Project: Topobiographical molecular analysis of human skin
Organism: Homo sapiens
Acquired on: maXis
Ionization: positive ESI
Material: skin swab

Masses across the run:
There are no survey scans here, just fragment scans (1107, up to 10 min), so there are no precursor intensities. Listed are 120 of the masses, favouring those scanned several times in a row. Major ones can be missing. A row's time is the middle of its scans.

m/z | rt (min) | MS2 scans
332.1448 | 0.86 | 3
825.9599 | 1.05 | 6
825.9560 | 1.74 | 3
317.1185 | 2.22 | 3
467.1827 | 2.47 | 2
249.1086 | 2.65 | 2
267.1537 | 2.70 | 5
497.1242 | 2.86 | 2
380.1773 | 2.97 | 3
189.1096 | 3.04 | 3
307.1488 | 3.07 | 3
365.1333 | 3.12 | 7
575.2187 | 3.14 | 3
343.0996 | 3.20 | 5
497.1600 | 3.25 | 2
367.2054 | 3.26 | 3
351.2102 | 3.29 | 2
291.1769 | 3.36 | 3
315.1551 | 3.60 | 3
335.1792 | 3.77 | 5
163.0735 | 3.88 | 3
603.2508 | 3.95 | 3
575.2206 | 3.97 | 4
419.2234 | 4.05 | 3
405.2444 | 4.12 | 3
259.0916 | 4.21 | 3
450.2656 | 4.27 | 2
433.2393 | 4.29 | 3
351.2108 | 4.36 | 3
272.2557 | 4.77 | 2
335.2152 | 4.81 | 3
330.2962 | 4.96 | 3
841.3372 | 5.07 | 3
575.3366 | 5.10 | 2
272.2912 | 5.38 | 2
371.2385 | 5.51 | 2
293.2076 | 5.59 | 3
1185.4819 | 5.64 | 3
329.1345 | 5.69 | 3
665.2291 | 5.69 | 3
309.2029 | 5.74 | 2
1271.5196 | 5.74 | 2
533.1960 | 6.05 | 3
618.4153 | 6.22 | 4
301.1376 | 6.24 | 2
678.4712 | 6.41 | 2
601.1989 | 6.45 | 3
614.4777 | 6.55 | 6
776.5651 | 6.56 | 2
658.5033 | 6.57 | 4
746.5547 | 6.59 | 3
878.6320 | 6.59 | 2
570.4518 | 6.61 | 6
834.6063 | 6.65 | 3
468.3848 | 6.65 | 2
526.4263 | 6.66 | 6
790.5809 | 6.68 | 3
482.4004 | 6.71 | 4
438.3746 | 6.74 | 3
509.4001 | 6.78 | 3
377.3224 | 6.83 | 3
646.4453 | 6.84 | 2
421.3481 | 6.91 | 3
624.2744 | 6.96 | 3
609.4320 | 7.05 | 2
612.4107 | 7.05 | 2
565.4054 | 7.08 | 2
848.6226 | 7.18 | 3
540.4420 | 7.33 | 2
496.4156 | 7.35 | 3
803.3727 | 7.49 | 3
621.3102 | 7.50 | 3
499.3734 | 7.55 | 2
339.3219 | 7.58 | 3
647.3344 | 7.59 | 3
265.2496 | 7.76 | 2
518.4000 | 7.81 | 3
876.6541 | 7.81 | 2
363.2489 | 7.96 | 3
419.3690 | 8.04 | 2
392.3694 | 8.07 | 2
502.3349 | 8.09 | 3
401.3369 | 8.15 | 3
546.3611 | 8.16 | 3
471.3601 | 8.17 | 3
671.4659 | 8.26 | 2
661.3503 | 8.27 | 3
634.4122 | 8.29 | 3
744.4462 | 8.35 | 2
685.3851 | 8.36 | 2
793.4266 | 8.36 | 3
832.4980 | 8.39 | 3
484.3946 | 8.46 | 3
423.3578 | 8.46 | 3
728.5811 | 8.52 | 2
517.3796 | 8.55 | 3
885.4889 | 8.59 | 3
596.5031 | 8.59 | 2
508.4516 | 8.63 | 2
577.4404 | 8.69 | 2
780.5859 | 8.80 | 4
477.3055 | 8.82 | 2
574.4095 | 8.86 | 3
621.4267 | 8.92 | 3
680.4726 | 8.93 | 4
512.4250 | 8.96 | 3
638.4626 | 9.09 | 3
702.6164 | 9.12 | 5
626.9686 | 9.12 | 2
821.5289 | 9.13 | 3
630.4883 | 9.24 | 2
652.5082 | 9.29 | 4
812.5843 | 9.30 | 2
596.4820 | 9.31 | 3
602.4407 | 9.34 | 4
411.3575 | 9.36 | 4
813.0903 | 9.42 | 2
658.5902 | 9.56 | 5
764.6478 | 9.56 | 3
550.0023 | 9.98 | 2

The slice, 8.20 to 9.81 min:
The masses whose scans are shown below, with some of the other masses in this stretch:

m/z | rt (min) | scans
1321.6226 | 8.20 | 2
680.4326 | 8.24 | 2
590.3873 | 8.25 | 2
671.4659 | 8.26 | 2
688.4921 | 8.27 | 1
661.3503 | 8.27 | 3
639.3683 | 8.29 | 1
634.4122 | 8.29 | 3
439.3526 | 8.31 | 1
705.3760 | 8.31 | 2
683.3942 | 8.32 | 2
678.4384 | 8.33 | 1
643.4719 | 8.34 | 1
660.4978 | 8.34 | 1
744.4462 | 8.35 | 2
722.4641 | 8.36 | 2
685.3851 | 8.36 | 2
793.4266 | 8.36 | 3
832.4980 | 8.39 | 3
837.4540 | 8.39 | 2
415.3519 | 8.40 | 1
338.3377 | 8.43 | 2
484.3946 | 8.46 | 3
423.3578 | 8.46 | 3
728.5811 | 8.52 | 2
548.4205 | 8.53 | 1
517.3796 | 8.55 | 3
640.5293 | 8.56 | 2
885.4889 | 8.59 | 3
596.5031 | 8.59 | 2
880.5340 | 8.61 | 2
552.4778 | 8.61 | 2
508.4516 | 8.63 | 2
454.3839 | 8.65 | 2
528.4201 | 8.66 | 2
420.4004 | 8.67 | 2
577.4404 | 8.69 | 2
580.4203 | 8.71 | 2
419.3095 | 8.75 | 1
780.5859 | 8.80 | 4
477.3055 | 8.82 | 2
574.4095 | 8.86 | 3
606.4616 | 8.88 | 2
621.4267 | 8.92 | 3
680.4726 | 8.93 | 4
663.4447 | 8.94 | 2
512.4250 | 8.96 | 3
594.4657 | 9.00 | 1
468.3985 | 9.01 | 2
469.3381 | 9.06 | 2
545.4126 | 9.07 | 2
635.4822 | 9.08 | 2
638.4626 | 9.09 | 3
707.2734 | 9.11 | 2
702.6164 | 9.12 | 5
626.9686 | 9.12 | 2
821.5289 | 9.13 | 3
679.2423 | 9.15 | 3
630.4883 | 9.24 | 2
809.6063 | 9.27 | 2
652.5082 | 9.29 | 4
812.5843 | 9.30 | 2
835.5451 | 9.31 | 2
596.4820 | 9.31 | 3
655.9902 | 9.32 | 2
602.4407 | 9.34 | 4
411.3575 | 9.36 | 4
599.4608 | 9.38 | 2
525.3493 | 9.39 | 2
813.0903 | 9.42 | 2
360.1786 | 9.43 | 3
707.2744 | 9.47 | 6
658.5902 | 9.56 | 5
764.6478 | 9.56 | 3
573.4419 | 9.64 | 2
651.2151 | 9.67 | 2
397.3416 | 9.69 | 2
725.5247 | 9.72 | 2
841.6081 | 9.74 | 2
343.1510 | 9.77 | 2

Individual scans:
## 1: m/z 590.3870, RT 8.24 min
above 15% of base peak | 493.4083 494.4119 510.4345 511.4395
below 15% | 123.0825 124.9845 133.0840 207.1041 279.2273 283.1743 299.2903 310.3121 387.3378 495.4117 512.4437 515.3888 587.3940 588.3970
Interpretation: Tentative composition C27H60NO10S+.

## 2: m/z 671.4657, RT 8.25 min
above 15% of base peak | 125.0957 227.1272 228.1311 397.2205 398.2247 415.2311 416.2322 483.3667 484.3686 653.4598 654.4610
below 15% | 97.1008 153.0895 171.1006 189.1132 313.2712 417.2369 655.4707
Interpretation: Tentative composition C37H67O10+.
Peaks:
- 97.1008 C7H13+
- 125.0957 C8H13O+
- 153.0895 C9H13O2+
- 171.1006 C9H15O3+
- 189.1132 C9H17O4+
- 227.1272 C12H19O4+
- 313.2712 C19H37O3+
- 397.2205 C21H33O7+
- 415.2311 C21H35O8+
- 483.3667 C28H51O6+
- 653.4598 C37H65O9+

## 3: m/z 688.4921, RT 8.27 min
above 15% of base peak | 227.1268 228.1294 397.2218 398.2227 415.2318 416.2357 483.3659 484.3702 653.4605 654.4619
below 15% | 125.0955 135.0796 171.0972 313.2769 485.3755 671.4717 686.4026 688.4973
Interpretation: Ion formula C37H70NO10+; adduct and structure open. Estimated probability 0.96. Class: Glycerolipids.
Peaks:
- 125.0955 C8H13O+
- 135.0796 C9H11O+
- 227.1268 C12H19O4+
- 415.2318 C21H35O8+
- 483.3659 C28H51O6+
- 653.4605 C37H65O9+
- 671.4717 C37H67O10+
- 688.4973 precursor

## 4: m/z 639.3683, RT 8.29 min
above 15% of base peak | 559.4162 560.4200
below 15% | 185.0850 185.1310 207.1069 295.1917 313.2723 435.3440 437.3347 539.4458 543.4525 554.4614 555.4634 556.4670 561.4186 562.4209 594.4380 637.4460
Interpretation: Tentative composition C29H60NaO11S+. This scan alone may not settle the call. Estimated probability 0.57.
Peaks:
- 559.4162 C29H60NaO8+
Candidates for C29H60O11S [M+Na]+, with the chance of each:
- 0.11 CCCCCCCCCCCCCCCOCCOCCOCCOCCOCCOCCOCCOS(=O)(=O)O (in silico)
- 0.89 none of these

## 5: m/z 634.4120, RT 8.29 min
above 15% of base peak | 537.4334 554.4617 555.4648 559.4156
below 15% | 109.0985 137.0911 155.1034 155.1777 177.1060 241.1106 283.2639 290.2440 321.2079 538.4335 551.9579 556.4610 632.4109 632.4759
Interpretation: C29H64NO11S+; most likely C29H60O11S as [M+NH4]+. No structure assigned.

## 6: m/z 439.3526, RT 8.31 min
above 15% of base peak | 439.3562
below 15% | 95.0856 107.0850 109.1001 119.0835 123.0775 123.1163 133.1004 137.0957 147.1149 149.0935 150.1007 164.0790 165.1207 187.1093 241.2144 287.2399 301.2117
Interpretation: Tentative composition C30H47O2+. This scan alone may not settle the call. Estimated probability 0.87.
Peaks:
- 95.0856 C7H11+
- 107.0850 C8H11+
- 109.1001 C8H13+
- 119.0835 C9H11+
- 123.1163 C9H15+
- 133.1004 C10H13+
- 137.0957 C9H13O+
- 147.1149 C11H15+
- 149.0935 C10H13O+
- 187.1093 C13H15O+
- 241.2144 C15H29O2+
- 301.2117 C20H29O2+
- 439.3562 precursor

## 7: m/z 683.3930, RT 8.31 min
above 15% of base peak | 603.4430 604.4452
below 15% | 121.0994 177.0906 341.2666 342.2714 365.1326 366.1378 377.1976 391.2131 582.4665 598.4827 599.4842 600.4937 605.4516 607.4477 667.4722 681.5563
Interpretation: C31H64NaO12S+; most likely C31H64O12S as [M+Na]+. No structure assigned. Estimated probability 0.85.
Peaks:
- 177.0906 C11H13O2+
- 603.4430 C31H64NaO9+
Candidates for C31H64O12S [M+Na]+, with the chance of each:
- 0.19 CCCCCCCCCCCCCCCOCCOCCOCCOCCOCCOCCOCCOCCOS(=O)(=O)O (in silico)
- 0.81 none of these

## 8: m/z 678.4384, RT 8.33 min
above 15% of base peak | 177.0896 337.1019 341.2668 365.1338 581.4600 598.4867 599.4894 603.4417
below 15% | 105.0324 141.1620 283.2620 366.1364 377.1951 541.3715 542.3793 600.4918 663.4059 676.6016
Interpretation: Appears at about the same time as scan 7, and together they fit one molecule, C31H64O12S, as [M+Na]+ there and [M+NH4]+ here. The ion is then C31H68NO12S+.

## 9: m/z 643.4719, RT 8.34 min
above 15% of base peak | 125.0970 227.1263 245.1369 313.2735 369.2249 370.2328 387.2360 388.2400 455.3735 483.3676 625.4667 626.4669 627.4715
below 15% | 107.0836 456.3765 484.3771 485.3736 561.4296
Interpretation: Tentative composition C36H67O9+.
Peaks:
- 107.0836 C8H11+
- 125.0970 C8H13O+
- 227.1263 C12H19O4+
- 245.1369 C12H21O5+
- 313.2735 C19H37O3+
- 369.2249 C20H33O6+
- 387.2360 C20H35O7+
- 455.3735 C27H51O5+
- 483.3676 C28H51O6+
- 561.4296 C31H61O8+
- 625.4667 C36H65O8+

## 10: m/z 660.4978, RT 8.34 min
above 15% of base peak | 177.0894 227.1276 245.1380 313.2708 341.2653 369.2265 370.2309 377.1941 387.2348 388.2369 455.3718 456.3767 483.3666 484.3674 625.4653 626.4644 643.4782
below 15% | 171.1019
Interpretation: Ion formula C36H70NO9+; adduct and structure open. Estimated probability 0.94.
Peaks:
- 171.1019 C9H15O3+
- 177.0894 C11H13O2+
- 227.1276 C12H19O4+
- 245.1380 C12H21O5+
- 313.2708 C19H37O3+
- 341.2653 C20H37O4+
- 387.2348 C20H35O7+
- 455.3718 C27H51O5+
- 483.3666 C28H51O6+
- 625.4653 C36H65O8+
- 626.4644 C35H64NO8+
- 643.4782 C36H67O9+

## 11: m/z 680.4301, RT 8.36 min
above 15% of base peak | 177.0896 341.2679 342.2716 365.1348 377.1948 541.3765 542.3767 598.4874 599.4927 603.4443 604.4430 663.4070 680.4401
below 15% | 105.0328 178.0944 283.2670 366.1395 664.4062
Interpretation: Tentative composition C37H62NO10+. This scan alone may not settle the call. Estimated probability 0.51.
Peaks:
- 105.0328 C7H5O+
- 177.0896 C11H13O2+
- 341.2679 C20H37O4+
- 377.1948 C21H29O6+
- 542.3767 C33H52NO5+
- 663.4070 C37H59O10+
- 664.4062 C36H58NO10+
- 680.4401 precursor

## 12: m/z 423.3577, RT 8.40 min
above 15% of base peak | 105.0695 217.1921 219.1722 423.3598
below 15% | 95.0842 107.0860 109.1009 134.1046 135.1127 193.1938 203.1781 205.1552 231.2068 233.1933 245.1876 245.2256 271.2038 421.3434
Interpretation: Tentative composition C30H47O+. This scan alone may not settle the call. Estimated probability 0.53.
Peaks:
- 95.0842 C7H11+
- 105.0695 C8H9+
- 107.0860 C8H11+
- 109.1009 C8H13+
- 193.1938 C14H25+
- 203.1781 C15H23+
- 205.1552 C14H21O+
- 217.1921 C16H25+
- 219.1722 C15H23O+
- 231.2068 C17H27+
- 245.1876 C17H25O+
- 245.2256 C18H29+
- 271.2038 C19H27O+
- 423.3598 precursor

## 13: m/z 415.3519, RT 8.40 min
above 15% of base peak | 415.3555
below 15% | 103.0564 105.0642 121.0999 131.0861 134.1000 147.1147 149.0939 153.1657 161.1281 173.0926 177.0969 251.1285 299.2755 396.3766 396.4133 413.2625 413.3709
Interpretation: Tentative composition C28H47O2+. This scan alone may not settle the call.

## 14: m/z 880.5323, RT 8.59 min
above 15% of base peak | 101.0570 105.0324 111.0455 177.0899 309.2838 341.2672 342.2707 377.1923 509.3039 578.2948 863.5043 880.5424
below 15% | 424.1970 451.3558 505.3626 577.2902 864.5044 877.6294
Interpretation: Tentative composition C47H78NO14+. This scan alone may not settle the call. Estimated probability 0.77.
Peaks:
- 105.0324 C7H5O+
- 177.0899 C11H13O2+
- 341.2672 C20H37O4+
- 424.1970 C21H30NO8+
- 505.3626 C34H49O3+
- 509.3039 C28H45O8+
- 578.2948 C30H44NO10+
- 863.5043 C47H75O14+
- 864.5044 C46H74NO14+
- 880.5424 precursor

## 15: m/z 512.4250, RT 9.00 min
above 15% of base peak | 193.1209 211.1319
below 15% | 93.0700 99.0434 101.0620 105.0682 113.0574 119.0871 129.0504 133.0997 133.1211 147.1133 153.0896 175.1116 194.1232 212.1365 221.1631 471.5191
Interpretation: Tentative composition C30H58NO5+. Estimated probability 0.55.
Peaks:
- 99.0434 C5H7O2+
- 105.0682 C8H9+
- 133.0997 C10H13+
- 175.1116 C12H15O+
- 193.1209 C12H17O2+
- 211.1319 C12H19O3+

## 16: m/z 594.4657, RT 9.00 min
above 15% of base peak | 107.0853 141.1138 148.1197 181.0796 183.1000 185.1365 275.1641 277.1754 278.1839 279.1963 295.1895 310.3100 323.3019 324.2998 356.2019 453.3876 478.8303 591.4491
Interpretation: Tentative composition C35H64NO6+. This scan alone may not settle the call. Estimated probability 0.62.
Peaks:
- 107.0853 C8H11+
- 183.1000 C10H15O3+
- 275.1641 C17H23O3+
- 277.1754 C17H25O3+
- 295.1895 C17H27O4+
- 310.3100 C20H40NO+
- 356.2019 C18H30NO6+
- 453.3876 C28H53O4+

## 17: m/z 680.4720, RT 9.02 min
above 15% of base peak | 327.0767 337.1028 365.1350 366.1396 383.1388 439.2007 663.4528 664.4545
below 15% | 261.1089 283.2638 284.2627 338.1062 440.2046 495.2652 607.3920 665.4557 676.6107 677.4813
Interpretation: Tentative composition C42H67NO4P+. This scan alone may not settle the call. Estimated probability 0.53.
Peaks:
- 383.1388 C22H24O4P+
- 439.2007 C26H32O4P+
- 495.2652 C30H40O4P+
- 607.3920 C38H56O4P+
- 663.4528 C42H64O4P+
Candidates for C42H63O4P [M+NH4]+, with the chance of each:
- 0.36 Tris(2,4-di-tert-butylphenyl)phosphate, CC(C)(C)c1ccc(OP(=O)(Oc2ccc(C(C)(C)C)cc2C(C)(C)C)Oc2ccc(C(C)(C)C)cc2C(C)(C)C)c(C(C)(C)C)c1
- 0.64 none of these

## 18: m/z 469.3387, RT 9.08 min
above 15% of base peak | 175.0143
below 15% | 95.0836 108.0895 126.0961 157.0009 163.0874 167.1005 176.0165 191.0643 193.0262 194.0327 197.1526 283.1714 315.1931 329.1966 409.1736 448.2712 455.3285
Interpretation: Tentative composition C27H50O4P+. This scan alone may not settle the call. Estimated probability 0.72.
Peaks:
- 95.0836 C7H11+
- 175.0143 C6H8O4P+
- 455.3285 C26H48O4P+
Candidates for C27H49O4P [M+H]+, with the chance of each:
- 0.08 CC(C)CCCCCCCCOP(=O)(OCCCCCCCC(C)C)Oc1ccccc1 (in silico)
- 0.04 CCCCCCCCCCCOP(=O)(OCCCCCCCCCC)Oc1ccccc1 (in silico)
- 0.88 none of these

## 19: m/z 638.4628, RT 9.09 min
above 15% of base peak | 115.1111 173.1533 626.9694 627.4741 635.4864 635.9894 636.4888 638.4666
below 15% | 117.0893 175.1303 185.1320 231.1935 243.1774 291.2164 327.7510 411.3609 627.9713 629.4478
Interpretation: Tentative composition C34H65NNaO8+. Another ion of the same compound would help confirm this.

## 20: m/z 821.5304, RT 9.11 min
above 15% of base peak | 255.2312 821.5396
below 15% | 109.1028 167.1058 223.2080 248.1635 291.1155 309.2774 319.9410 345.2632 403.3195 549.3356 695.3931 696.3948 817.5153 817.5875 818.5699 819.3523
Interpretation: C44H78NaO12+; most likely C44H78O12 as [M+Na]+. No structure assigned. Another ion of the same compound would help confirm this. Estimated probability 0.70.
Peaks:
- 167.1058 C10H15O2+
- 255.2312 C16H31O2+
- 345.2632 C19H37O5+
- 695.3931 C35H60NaO12+
- 821.5396 precursor

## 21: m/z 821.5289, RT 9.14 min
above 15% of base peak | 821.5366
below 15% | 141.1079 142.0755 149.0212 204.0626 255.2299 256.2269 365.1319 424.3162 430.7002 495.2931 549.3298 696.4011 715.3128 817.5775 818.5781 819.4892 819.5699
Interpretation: Tentative composition C44H78NaO12+. Another ion of the same compound would help confirm this.

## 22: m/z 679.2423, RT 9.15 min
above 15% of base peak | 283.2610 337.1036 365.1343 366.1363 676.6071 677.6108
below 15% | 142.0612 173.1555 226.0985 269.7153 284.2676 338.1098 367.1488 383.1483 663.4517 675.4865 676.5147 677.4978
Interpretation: Tentative composition C35H35N8O5S+. Estimated probability 0.58.
Peaks:
- 142.0612 C5H8N3O2+
Candidates for C35H34N8O5S [M+H]+, with the chance of each:
- 0.20 [C-]#[N+]C(=Cc1cc2c(s1)-c1ccc(N(C)CCOC(=O)NCc3ccc(COc4nc(N)nc5nc[nH]c45)cc3)cc1C2(C)C)C(=O)OC
- 0.07 COC(=O)C(C#N)=Cc1cc2c(s1)-c1ccc(N(C)CCOC(=O)NCc3ccc(COc4nc(N)nc5nc[nH]c45)cc3)cc1C2(C)C
- 0.73 none of these

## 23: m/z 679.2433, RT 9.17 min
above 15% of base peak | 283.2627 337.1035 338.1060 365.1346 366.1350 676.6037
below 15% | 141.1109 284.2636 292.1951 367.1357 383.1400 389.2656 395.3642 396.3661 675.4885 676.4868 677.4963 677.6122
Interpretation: Tentative composition C35H35N8O5S+.

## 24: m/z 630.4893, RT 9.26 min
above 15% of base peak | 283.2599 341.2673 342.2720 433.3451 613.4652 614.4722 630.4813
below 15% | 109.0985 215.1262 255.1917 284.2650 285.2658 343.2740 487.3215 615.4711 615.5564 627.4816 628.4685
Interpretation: C35H68NO8+; most likely C35H64O8 as [M+NH4]+. No structure assigned. This scan alone may not settle the call. Estimated probability 0.84.
Peaks:
- 215.1262 C11H19O4+
- 255.1917 C15H27O3+
- 283.2599 C18H35O2+
- 341.2673 C20H37O4+
- 433.3451 C24H49O6+
- 487.3215 C26H47O8+
- 613.4652 C35H65O8+

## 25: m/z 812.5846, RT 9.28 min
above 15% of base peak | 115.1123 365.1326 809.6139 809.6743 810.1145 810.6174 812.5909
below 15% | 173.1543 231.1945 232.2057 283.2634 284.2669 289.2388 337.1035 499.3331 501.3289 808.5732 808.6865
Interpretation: Tentative composition C45H82NO11+. Another ion of the same compound would help confirm this.

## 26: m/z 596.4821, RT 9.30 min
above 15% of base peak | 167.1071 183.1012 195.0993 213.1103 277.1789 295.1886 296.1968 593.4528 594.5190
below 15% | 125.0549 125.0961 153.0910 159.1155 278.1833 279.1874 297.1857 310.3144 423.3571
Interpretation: C35H66NO6+; most likely C35H62O6 as [M+NH4]+. No structure assigned. This scan alone may not settle the call. Estimated probability 0.83.
Peaks:
- 125.0961 C8H13O+
- 153.0910 C9H13O2+
- 159.1155 C12H15+
- 167.1071 C10H15O2+
- 183.1012 C10H15O3+
- 195.0993 C11H15O3+
- 213.1103 C11H17O4+
- 277.1789 C17H25O3+
- 295.1886 C17H27O4+
- 297.1857 C20H25O2+

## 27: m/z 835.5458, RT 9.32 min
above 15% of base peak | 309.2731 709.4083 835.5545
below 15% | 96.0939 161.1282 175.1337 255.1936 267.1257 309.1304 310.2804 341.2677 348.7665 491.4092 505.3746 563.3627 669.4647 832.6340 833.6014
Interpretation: Tentative composition C45H80NaO12+. Another ion of the same compound would help confirm this. Estimated probability 0.70.
Peaks:
- 175.1337 C9H19O3+
- 309.2731 C18H38NaO2+
- 505.3746 C27H53O8+
- 669.4647 C39H66NaO7+
- 709.4083 C36H62NaO12+
- 835.5545 precursor

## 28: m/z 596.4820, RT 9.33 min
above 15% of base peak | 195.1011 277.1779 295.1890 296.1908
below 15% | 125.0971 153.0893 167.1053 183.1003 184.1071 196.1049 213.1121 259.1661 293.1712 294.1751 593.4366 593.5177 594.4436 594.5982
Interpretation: C35H66NO6+; most likely C35H62O6 as [M+NH4]+. No structure assigned. Estimated probability 0.88.
Peaks:
- 125.0971 C8H13O+
- 153.0893 C9H13O2+
- 167.1053 C10H15O2+
- 183.1003 C10H15O3+
- 195.1011 C11H15O3+
- 213.1121 C11H17O4+
- 259.1661 C17H23O2+
- 277.1779 C17H25O3+
- 293.1712 C17H25O4+
- 295.1890 C17H27O4+

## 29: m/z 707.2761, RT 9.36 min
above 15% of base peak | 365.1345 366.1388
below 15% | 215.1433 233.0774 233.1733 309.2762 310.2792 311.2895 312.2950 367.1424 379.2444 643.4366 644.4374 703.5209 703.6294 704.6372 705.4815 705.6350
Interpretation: Tentatively Di(propylene glycol) dibenzoate, CC(COCC(C)OC(=O)c1ccccc1)OC(=O)c1ccccc1 (C20H22O5, [2M+Na]+). Estimated probability 0.53. Class: Benzene and substituted derivatives. Another ion of the same compound would help confirm this.
Peaks:
- 233.1733 C12H25O4+

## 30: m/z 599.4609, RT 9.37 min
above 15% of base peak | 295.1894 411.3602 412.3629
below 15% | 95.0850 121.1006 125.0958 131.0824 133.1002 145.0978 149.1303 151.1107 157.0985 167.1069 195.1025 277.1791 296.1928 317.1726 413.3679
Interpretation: Tentative composition C38H63O5+. This scan alone may not settle the call. Estimated probability 0.57.
Peaks:
- 195.1025 C11H15O3+
- 277.1791 C17H25O3+
- 295.1894 C17H27O4+
- 317.1726 C19H25O4+
- 411.3602 C29H47O+

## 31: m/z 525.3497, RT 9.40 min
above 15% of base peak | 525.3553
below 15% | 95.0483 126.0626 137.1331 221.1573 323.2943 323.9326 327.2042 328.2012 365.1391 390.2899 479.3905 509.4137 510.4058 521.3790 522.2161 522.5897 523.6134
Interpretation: Tentative composition C31H50NaO5+. Another ion of the same compound would help confirm this.

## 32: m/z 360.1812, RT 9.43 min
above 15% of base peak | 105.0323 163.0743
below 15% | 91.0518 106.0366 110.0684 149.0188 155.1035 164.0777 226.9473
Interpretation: [M+NH4]+ of C20H22O5; probably Di(propylene glycol) dibenzoate, CC(COCC(C)OC(=O)c1ccccc1)OC(=O)c1ccccc1 or a near isomer. Estimated probability 0.83. Class: Benzene and substituted derivatives.
Peaks:
- 105.0323 C7H5O+
- 163.0743 C10H11O2+
Candidates for C20H22O5 [M+NH4]+, with the chance of each:
- 0.34 Di(propylene glycol) dibenzoate, CC(COCC(C)OC(=O)c1ccccc1)OC(=O)c1ccccc1
- 0.14 2-(2-benzoyloxypropoxy)propyl benzoate, CC(COC(=O)c1ccccc1)OCC(C)OC(=O)c1ccccc1
- 0.06 2-(1-benzoyloxypropan-2-yloxy)propyl benzoate, CC(COC(=O)c1ccccc1)OC(C)COC(=O)c1ccccc1
- 0.04 3-(3-benzoyloxypropoxy)propyl benzoate, O=C(OCCCOCCCOC(=O)c1ccccc1)c1ccccc1
- 0.42 none of these

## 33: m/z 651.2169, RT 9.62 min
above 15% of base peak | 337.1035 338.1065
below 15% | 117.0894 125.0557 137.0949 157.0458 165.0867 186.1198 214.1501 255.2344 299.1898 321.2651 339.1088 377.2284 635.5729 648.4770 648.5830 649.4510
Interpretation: Ion formula C36H36NaO10+; adduct and structure open. This scan alone may not settle the call. Estimated probability 0.93.
Peaks:
- 117.0894 C6H13O2+
- 125.0557 C5H10NaO2+
- 137.0949 C9H13O+
- 157.0458 C5H10NaO4+
- 165.0867 C8H14NaO2+

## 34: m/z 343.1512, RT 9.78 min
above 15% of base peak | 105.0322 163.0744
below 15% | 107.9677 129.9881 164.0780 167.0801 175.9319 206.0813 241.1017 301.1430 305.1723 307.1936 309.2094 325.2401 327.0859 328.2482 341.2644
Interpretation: Tentatively Di(propylene glycol) dibenzoate, CC(COCC(C)OC(=O)c1ccccc1)OC(=O)c1ccccc1 (C20H22O5, [M+H]+). This scan alone may not settle the call. Estimated probability 0.53.
Peaks:
- 105.0322 C7H5O+
- 163.0744 C10H11O2+
- 301.1430 C18H21O4+
Candidates for C20H22O5 [M+H]+, with the chance of each:
- 0.53 Di(propylene glycol) dibenzoate, CC(COCC(C)OC(=O)c1ccccc1)OC(=O)c1ccccc1
- 0.09 2-(2-benzoyloxypropoxy)propyl benzoate, CC(COC(=O)c1ccccc1)OCC(C)OC(=O)c1ccccc1
- 0.08 3-(3-benzoyloxypropoxy)propyl benzoate, O=C(OCCCOCCCOC(=O)c1ccccc1)c1ccccc1
- 0.07 2-(1-benzoyloxypropan-2-yloxy)propyl benzoate, CC(COC(=O)c1ccccc1)OC(C)COC(=O)c1ccccc1
- 0.23 none of these

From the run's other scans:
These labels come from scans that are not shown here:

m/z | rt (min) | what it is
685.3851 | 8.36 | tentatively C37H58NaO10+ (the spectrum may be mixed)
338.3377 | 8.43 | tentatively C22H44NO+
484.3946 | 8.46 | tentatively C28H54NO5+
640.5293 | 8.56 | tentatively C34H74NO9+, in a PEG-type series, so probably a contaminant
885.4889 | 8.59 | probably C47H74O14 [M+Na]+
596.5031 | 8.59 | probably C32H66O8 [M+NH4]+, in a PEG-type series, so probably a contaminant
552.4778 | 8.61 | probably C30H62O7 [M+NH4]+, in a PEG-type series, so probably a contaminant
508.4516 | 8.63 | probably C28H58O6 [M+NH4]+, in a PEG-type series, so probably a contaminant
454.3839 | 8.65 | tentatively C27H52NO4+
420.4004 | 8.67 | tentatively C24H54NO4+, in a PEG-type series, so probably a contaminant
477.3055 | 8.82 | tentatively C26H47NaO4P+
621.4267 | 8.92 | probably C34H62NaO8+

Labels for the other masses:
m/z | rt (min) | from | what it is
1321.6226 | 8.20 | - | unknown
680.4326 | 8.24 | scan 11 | tentatively C37H62NO10+
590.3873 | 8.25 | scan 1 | tentatively C27H60NO10S+, in a PEG-type series, so probably a contaminant
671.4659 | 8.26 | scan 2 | tentatively C37H67O10+
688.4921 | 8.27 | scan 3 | C37H70NO10+
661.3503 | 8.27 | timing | probably [M+2Na-H]+ of the molecule that gives 634.4122 (C29H60O11S), in a PEG-type series, so probably a contaminant
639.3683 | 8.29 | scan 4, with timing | probably [M+Na]+ of the molecule that gives 634.4122 (C29H60O11S), in a PEG-type series, so probably a contaminant
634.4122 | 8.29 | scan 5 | probably C29H60O11S [M+NH4]+, in a PEG-type series, so probably a contaminant
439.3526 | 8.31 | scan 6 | tentatively C30H47O2+
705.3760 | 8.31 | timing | probably [M+2Na-H]+ of the molecule that gives 683.3942 (C31H64O12S)
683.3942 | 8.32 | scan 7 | probably C31H64O12S [M+Na]+
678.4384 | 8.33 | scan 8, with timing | probably [M+NH4]+ of the molecule that gives 683.3942 (C31H64O12S)
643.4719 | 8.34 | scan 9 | tentatively C36H67O9+
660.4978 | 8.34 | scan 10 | C36H70NO9+
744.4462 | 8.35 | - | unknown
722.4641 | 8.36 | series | probably an ethoxylated polymer, in a series 44.026 Da apart in neutral mass
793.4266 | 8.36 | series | probably an ethoxylated polymer, in a series 44.026 Da apart in neutral mass
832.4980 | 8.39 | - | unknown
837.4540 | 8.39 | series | probably an ethoxylated polymer, in a series 44.026 Da apart in neutral mass
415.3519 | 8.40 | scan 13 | tentatively C28H47O2+
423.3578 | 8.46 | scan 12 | tentatively C30H47O+
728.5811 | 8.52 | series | probably an ethoxylated polymer, in a series 44.026 Da apart in neutral mass
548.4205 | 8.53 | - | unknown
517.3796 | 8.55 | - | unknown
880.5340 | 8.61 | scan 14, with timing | probably [M+NH4]+ of the molecule that gives 885.4889 (C47H74O14)
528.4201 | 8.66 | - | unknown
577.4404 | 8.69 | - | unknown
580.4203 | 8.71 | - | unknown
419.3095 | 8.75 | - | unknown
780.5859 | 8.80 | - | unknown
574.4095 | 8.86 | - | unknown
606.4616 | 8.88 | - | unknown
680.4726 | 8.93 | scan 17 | tentatively C42H67NO4P+
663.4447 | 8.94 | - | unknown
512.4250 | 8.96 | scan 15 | tentatively C30H58NO5+
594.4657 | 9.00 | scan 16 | tentatively C35H64NO6+
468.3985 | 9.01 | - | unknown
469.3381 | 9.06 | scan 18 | tentatively C27H50O4P+
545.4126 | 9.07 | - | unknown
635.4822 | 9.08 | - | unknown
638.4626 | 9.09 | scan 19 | tentatively C34H65NNaO8+
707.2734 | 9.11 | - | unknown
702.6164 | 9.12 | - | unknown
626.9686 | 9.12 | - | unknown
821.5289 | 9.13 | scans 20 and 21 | probably C44H78O12 [M+Na]+
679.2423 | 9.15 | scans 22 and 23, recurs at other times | tentatively C35H35N8O5S+ (perhaps background, or a peak's tail)
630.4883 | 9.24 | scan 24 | probably C35H64O8 [M+NH4]+
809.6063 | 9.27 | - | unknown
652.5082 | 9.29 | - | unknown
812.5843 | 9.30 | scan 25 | tentatively C45H82NO11+
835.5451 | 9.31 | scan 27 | tentatively C45H80NaO12+
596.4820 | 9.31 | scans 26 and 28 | probably C35H62O6 [M+NH4]+
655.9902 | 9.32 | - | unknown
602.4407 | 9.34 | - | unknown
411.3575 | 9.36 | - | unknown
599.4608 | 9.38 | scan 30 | tentatively C38H63O5+
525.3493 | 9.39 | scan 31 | tentatively C31H50NaO5+
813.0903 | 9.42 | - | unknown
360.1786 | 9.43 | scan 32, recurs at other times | likely Di(propylene glycol) dibenzoate or an isomer, C20H22O5 [M+NH4]+, usually a lab contaminant (perhaps background, or a peak's tail)
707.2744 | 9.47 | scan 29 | tentatively Di(propylene glycol) dibenzoate, C20H22O5 [2M+Na]+, usually a lab contaminant
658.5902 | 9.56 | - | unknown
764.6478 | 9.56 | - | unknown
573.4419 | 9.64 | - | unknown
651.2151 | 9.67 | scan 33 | probably C36H36NaO10+
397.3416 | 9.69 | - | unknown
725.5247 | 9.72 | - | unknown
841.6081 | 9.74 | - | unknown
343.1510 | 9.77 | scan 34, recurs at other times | tentatively Di(propylene glycol) dibenzoate, C20H22O5 [M+H]+, usually a lab contaminant (perhaps background, or a peak's tail)

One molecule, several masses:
- At 8.29 min, 3 masses probably come from one molecule, C29H60O11S, in a PEG-type series, so probably a contaminant: 634.4122 [M+NH4]+, 639.3683 [M+Na]+ and 661.3503 [M+2Na-H]+.
- At 8.32 min, 3 masses probably come from one molecule, C31H64O12S: 683.3942 [M+Na]+, 678.4384 [M+NH4]+ and 705.3760 [M+2Na-H]+.
- At 8.59 min, 2 masses probably come from one molecule, C47H74O14: 885.4889 [M+Na]+ and 880.5340 [M+NH4]+.